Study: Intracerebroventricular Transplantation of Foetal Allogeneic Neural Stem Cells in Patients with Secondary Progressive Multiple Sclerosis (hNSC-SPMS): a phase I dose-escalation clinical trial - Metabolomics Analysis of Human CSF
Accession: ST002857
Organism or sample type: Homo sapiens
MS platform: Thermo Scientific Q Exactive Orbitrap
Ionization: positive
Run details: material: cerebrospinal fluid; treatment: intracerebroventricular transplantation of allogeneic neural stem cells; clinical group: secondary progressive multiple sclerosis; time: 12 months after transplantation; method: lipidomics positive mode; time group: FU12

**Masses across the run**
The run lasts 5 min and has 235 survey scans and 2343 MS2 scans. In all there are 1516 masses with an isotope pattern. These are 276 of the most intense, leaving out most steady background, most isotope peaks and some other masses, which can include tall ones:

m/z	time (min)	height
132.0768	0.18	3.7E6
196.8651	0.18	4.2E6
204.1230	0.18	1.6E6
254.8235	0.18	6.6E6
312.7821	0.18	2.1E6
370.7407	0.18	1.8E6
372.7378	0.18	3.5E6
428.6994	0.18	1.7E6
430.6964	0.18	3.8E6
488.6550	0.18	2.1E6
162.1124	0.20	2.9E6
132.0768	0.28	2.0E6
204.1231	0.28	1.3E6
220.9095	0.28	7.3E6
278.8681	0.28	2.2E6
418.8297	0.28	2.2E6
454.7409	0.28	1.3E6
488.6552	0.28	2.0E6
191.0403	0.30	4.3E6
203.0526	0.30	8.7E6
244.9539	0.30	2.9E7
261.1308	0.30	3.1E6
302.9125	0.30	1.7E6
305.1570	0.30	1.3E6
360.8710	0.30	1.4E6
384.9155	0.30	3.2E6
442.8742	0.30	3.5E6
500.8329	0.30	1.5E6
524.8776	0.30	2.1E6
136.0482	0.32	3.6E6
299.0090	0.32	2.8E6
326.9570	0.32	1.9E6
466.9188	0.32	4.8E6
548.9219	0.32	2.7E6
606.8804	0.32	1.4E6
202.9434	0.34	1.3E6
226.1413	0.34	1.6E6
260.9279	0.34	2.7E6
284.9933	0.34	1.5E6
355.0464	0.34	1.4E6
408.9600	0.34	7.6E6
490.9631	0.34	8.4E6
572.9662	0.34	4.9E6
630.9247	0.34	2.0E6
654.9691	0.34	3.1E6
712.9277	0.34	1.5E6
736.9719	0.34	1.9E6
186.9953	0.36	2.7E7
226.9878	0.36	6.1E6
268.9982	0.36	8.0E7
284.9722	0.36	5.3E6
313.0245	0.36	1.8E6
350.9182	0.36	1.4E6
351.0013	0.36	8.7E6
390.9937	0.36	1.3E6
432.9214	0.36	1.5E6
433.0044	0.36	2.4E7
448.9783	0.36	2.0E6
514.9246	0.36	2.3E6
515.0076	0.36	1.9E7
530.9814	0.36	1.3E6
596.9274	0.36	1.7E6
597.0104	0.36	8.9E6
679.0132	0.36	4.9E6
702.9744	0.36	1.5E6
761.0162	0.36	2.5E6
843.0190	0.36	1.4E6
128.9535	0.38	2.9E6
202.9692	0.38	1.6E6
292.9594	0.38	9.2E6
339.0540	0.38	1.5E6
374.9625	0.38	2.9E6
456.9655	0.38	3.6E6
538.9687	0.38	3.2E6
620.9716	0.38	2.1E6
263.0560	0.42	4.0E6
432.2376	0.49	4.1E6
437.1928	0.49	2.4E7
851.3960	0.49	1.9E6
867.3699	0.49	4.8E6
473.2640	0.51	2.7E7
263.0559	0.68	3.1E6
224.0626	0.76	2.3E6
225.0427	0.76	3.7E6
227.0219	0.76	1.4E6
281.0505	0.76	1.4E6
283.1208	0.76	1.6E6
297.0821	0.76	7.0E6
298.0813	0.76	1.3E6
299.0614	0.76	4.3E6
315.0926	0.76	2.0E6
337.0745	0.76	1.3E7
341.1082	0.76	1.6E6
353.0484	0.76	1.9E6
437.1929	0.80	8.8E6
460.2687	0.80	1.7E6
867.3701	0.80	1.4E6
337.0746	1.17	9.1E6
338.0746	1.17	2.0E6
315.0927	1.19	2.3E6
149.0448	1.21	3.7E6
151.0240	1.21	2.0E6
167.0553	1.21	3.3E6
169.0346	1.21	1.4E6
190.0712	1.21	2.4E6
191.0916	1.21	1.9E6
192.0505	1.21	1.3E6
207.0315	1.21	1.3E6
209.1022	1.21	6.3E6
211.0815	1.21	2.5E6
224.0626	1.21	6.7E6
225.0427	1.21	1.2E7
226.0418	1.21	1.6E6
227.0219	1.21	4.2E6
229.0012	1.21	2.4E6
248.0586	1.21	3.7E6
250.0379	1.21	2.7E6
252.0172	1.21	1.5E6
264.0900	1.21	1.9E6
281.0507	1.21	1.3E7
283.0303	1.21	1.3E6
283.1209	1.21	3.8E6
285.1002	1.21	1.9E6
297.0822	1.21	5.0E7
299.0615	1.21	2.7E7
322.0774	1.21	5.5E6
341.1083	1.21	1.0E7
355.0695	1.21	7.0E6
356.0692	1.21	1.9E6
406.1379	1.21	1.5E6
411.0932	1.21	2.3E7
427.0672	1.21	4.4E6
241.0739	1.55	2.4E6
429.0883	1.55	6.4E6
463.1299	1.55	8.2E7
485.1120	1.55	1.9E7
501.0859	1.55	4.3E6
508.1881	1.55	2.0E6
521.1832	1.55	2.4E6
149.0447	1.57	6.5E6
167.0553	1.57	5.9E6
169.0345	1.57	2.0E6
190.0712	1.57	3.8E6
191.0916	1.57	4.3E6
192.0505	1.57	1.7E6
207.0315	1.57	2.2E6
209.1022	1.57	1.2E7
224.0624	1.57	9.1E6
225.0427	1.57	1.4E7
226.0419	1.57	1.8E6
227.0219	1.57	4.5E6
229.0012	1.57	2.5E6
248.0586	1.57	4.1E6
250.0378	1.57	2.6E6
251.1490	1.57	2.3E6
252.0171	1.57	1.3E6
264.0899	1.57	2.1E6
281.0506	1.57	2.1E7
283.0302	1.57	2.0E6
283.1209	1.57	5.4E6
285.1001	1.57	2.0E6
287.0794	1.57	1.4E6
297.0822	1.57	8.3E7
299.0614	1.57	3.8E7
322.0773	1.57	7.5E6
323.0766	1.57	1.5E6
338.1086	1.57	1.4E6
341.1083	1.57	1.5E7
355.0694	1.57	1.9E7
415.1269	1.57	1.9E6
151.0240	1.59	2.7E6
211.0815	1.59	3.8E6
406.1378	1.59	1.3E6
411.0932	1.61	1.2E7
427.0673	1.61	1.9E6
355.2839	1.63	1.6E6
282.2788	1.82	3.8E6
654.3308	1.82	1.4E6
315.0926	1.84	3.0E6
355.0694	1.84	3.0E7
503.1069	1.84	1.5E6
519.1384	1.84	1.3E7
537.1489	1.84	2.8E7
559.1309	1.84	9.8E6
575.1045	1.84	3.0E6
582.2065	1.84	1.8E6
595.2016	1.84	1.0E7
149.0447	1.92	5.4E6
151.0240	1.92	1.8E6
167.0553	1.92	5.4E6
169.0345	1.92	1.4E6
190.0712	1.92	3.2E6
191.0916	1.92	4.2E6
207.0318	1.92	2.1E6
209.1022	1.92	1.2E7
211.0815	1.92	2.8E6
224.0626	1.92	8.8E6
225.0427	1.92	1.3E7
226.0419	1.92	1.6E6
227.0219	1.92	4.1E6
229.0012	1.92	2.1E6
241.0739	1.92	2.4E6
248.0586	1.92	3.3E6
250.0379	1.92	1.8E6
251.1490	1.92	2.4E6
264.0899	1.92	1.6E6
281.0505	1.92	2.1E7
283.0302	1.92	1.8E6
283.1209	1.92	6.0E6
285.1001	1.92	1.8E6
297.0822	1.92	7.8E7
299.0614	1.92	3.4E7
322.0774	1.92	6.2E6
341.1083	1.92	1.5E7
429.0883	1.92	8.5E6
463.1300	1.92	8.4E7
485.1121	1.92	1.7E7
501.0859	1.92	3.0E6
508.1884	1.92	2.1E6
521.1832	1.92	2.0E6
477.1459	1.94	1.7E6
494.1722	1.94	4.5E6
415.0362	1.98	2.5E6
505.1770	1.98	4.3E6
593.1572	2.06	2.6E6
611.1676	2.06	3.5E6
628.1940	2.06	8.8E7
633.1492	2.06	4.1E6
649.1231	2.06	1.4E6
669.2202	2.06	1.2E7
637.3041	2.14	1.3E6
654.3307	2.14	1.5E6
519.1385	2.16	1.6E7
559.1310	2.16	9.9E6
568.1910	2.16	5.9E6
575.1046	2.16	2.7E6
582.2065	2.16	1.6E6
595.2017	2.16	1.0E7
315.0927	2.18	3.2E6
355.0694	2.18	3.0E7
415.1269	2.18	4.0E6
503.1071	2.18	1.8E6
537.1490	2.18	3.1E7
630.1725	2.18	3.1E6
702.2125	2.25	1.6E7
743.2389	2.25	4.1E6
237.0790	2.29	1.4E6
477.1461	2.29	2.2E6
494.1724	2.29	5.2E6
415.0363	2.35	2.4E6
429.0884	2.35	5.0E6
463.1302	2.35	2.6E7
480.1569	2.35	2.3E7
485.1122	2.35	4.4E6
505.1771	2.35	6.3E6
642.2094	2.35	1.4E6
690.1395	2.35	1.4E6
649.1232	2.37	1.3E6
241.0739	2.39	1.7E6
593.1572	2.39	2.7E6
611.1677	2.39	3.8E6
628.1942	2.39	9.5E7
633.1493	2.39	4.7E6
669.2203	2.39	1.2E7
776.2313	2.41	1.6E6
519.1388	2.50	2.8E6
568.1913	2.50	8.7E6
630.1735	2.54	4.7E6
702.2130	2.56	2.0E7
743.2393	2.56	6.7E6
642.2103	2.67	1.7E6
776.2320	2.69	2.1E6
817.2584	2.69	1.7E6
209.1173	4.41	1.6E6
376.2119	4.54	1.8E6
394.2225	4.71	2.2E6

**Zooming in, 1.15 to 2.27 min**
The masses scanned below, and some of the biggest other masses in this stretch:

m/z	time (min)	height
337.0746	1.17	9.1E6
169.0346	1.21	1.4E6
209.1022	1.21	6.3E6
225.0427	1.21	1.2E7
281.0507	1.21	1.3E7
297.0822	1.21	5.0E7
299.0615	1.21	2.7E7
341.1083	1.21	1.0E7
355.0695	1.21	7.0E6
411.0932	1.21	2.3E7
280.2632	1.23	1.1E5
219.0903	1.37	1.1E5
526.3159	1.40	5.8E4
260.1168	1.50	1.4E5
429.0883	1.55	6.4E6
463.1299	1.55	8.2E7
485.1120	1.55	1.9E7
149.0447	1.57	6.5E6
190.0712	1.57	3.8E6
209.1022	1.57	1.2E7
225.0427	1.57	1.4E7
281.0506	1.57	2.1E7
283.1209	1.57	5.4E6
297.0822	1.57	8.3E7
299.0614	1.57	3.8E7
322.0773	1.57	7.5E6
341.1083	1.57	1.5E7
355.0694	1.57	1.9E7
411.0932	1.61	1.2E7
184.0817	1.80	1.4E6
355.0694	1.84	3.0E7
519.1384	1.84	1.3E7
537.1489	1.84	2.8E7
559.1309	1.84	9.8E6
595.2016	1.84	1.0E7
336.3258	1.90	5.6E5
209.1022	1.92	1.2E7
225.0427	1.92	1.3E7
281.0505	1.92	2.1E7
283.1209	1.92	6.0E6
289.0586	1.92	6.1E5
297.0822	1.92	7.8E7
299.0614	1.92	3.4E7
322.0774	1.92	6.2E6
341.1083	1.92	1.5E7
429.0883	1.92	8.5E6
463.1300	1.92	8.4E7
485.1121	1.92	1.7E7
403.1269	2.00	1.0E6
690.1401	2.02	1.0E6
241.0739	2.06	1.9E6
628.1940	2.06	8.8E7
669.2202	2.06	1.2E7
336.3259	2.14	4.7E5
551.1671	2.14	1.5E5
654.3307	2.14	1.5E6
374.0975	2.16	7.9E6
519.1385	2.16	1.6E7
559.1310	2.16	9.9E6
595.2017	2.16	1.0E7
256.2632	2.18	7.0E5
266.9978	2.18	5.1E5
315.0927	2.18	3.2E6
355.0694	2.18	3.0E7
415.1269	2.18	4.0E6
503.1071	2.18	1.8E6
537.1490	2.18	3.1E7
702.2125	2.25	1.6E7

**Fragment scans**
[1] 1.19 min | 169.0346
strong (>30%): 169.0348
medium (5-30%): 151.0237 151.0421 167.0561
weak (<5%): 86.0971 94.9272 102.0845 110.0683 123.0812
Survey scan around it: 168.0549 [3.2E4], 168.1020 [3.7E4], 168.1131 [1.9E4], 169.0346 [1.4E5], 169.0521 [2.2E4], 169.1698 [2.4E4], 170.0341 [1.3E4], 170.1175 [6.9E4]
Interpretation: Mass differences fit H2O to 151.0237.

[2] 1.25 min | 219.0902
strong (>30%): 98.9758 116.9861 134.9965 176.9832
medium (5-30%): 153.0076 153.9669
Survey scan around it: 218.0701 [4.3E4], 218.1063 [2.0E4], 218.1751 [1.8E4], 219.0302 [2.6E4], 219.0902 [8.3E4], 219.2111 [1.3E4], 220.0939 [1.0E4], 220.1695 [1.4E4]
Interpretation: Reads as calcium adduct ion (CaC8H19O4+). (p = 0.91)

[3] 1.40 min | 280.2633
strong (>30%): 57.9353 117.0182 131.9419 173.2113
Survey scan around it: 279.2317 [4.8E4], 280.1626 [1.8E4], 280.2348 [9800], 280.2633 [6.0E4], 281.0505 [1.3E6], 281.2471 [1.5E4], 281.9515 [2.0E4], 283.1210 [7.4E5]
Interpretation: Tentative composition C18H34NO+. Much of the strong signal is not assigned to this ion.

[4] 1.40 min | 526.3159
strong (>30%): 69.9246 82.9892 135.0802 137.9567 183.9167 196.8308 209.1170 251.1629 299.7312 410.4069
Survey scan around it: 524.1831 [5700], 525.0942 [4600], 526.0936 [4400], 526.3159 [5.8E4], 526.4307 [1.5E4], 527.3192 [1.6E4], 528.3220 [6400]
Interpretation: Tentative composition C31H44NO6+. This spectrum alone may not be enough to confirm it. Much of the strong signal is not assigned to this ion.

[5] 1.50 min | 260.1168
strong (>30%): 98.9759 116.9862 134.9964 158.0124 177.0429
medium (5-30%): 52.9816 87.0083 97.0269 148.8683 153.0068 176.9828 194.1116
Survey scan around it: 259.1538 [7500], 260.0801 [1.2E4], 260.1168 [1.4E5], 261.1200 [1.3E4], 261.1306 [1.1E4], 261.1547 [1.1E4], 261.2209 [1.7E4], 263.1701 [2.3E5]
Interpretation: Reads as calcium adduct ion (CaC10H22NO4+). (p = 0.93)

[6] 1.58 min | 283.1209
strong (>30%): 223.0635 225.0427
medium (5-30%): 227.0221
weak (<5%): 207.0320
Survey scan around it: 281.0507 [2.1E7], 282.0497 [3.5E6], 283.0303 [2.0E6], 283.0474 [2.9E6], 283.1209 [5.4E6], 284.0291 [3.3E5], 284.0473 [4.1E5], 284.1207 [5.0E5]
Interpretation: Likely siloxane background ion. (p = 0.95)

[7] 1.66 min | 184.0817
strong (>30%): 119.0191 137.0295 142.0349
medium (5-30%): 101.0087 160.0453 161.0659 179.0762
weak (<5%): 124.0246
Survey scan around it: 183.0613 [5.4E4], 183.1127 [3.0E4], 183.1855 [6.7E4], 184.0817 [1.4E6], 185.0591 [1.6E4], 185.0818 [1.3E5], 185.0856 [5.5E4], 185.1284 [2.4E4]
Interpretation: Reads as magnesium adduct ion (MgC7H14NO3+). (p = 0.67)

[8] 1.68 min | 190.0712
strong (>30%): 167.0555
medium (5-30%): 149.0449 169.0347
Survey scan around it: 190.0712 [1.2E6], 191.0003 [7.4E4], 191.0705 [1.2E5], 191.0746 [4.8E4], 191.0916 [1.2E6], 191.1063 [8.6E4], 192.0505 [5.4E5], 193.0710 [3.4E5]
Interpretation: Likely siloxane background ion. (p = 0.95)

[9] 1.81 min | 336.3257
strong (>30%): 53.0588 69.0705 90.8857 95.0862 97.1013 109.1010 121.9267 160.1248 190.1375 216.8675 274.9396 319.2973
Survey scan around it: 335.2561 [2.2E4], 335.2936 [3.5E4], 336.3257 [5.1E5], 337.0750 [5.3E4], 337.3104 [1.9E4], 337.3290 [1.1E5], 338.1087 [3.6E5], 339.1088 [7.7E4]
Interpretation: Tentative composition C22H42NO+.

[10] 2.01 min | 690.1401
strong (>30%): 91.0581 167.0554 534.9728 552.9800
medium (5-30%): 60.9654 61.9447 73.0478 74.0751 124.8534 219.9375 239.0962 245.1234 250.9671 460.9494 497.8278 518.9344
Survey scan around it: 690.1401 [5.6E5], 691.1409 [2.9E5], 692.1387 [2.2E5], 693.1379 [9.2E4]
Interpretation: Unassigned.

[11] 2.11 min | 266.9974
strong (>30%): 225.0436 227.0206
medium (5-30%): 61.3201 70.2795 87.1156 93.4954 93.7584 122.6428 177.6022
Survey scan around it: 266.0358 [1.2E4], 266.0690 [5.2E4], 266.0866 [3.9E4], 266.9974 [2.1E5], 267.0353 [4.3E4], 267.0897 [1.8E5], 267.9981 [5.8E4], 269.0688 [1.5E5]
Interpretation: Likely siloxane background ion. (p = 0.95) The spectrum may be mixed.

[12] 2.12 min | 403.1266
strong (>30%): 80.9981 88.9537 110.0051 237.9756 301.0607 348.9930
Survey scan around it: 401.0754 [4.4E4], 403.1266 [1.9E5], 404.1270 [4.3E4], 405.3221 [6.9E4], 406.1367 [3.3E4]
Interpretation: Tentative composition C21H20N2NaO5+. A better scan would help confirm this.

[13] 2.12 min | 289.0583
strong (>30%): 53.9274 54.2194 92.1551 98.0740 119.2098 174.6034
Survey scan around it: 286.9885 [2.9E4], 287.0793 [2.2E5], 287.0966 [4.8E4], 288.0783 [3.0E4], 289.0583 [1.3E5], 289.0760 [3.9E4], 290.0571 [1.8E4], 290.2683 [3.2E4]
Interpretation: Tentative composition C11H14ClN2O5+. A better scan would help confirm this. Much of the strong signal is not assigned to this ion.

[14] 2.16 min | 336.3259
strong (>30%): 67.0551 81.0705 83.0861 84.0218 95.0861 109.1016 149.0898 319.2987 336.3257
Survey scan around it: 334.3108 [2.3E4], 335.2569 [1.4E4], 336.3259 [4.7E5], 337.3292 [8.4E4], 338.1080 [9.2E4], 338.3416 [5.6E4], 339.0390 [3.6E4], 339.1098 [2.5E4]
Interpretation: Composition C22H42NO+; not identified further. (p = 0.96).
Assigned peaks: 67.0551 = C5H7+; 81.0705 = C6H9+; 83.0861 = C6H11+; 95.0861 = C7H11+; 109.1016 = C8H13+; 336.3257 = C22H42NO+ (precursor)

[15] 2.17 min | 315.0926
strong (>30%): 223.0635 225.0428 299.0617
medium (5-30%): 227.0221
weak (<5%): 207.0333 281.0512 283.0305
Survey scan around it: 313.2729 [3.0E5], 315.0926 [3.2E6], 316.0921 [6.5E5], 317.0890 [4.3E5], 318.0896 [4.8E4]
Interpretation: Likely siloxane background ion. (p = 0.95)

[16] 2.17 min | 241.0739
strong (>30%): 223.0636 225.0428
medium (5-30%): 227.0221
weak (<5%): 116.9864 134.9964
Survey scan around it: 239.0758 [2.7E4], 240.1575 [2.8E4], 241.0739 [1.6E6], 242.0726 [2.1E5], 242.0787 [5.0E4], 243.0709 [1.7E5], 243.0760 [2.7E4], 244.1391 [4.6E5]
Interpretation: Likely siloxane background ion. (p = 0.95)

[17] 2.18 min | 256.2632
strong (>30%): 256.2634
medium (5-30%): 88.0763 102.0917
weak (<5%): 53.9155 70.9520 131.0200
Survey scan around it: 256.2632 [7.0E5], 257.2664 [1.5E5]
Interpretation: Tentative composition C16H34NO+. (p = 0.90).
Candidates for C16H33NO [M+H]+, with the chance of each: N-tetradecylacetamide, CCCCCCCCCCCCCCNC(C)=O (28%); N-(12-methyltridecyl)acetamide, CC(=O)NCCCCCCCCCCCC(C)C (11%); Palmitamide, CCCCCCCCCCCCCCCC(N)=O (8%); N-dodecylbutanamide, CCCCCCCCCCCCNC(=O)CCC (5%); none of these (48%)
Assigned peaks: 88.0763 = C4H10NO+ (loss of C12H24); 102.0917 = C5H12NO+ (loss of C11H22); 256.2634 = C16H34NO+ (precursor)

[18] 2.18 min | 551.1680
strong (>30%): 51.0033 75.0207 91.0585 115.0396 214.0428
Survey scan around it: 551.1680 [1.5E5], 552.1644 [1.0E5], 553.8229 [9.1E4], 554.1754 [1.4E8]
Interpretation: Likely siloxane background ion. A better scan would help confirm this. (p = 0.88)

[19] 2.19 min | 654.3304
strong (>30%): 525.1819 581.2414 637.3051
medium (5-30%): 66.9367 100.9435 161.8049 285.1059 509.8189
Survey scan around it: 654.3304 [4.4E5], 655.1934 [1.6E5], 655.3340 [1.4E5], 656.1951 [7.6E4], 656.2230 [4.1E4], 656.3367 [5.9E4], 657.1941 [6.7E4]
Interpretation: Tentative composition C23H49N7NaO13+. This ion alone may not settle the call. (p = 0.76).
Assigned peaks: 581.2414 = C19H38N6NaO13+ (loss of C4H11N); 637.3051 = C23H46N6NaO13+ (loss of NH3)

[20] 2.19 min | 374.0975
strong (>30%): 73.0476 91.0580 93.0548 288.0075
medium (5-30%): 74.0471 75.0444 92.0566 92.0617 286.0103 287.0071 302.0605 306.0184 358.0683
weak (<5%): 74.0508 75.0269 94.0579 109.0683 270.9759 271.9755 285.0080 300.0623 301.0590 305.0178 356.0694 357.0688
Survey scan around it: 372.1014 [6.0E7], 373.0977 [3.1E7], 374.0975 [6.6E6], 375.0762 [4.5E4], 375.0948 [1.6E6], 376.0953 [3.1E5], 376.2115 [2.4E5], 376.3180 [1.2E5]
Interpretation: Unassigned.

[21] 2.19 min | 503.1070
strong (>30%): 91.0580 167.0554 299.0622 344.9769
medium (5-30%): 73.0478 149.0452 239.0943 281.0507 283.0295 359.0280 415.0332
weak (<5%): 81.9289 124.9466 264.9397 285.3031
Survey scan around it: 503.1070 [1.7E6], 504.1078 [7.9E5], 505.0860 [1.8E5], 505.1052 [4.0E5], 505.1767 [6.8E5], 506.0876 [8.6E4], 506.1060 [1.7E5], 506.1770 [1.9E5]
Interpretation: Likely siloxane background ion. (p = 0.95)

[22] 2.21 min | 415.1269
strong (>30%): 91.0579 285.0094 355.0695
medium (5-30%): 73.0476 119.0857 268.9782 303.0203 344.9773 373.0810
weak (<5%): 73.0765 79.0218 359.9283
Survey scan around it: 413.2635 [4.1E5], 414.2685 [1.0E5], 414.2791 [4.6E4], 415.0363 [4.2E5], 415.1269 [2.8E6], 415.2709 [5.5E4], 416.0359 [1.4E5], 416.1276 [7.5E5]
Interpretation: Likely siloxane background ion. (p = 0.95)

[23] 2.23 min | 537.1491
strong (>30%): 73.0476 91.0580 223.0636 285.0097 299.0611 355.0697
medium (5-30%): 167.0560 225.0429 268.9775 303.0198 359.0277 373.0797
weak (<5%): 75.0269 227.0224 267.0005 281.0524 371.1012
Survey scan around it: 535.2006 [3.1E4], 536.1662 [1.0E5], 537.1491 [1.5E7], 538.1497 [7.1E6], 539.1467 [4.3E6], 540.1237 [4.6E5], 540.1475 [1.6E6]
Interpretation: Likely siloxane background ion. (p = 0.95)

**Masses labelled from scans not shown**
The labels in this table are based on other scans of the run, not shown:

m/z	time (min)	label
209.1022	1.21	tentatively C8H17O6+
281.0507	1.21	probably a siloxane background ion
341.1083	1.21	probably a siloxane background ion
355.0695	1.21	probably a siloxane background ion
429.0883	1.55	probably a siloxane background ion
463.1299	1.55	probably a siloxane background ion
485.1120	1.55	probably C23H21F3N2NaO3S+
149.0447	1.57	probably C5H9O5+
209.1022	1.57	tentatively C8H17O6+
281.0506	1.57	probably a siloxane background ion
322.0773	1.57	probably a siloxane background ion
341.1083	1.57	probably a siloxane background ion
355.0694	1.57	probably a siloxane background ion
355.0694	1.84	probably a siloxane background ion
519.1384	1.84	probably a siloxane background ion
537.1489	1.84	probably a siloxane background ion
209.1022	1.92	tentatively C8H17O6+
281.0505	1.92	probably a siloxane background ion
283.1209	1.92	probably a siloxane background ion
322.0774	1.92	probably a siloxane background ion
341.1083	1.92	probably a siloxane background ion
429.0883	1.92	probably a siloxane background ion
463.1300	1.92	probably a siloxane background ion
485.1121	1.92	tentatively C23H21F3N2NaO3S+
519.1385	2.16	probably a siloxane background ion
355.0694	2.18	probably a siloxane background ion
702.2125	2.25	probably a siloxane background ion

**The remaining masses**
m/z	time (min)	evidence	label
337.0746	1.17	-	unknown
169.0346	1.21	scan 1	unknown
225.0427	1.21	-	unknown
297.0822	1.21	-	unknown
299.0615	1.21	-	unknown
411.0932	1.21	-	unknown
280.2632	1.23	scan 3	tentatively C18H34NO+ (the spectrum may be mixed)
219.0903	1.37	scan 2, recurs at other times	probably a calcium adduct ion (perhaps background, or a peak's tail)
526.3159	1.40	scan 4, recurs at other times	tentatively C31H44NO6+ (the spectrum may be mixed) (perhaps background, or a peak's tail)
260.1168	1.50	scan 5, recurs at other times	probably a calcium adduct ion (perhaps background, or a peak's tail)
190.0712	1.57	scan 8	probably a siloxane background ion
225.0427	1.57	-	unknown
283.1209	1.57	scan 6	probably a siloxane background ion
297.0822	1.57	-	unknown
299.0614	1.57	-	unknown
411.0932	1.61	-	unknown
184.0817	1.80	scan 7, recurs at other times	probably a magnesium adduct ion (perhaps background, or a peak's tail)
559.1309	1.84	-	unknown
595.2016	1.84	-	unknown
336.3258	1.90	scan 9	tentatively C22H42NO+
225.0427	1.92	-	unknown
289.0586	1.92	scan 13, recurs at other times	tentatively C11H14ClN2O5+ (the spectrum may be mixed) (perhaps background, or a peak's tail)
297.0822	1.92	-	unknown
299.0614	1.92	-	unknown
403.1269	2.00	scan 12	tentatively C21H20N2NaO5+
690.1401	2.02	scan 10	unknown
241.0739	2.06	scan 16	probably a siloxane background ion
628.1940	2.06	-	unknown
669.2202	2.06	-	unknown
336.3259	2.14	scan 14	C22H42NO+
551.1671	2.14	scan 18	probably a siloxane background ion
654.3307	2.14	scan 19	tentatively C23H49N7NaO13+
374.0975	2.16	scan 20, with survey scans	probably an isotope peak of 371.1008
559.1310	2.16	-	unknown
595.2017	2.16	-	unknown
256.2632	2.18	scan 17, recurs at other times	tentatively C16H34NO+ (perhaps background, or a peak's tail)
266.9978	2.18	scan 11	probably a siloxane background ion
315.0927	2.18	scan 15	probably a siloxane background ion
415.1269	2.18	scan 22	probably a siloxane background ion
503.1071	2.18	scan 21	probably a siloxane background ion
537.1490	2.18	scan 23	probably a siloxane background ion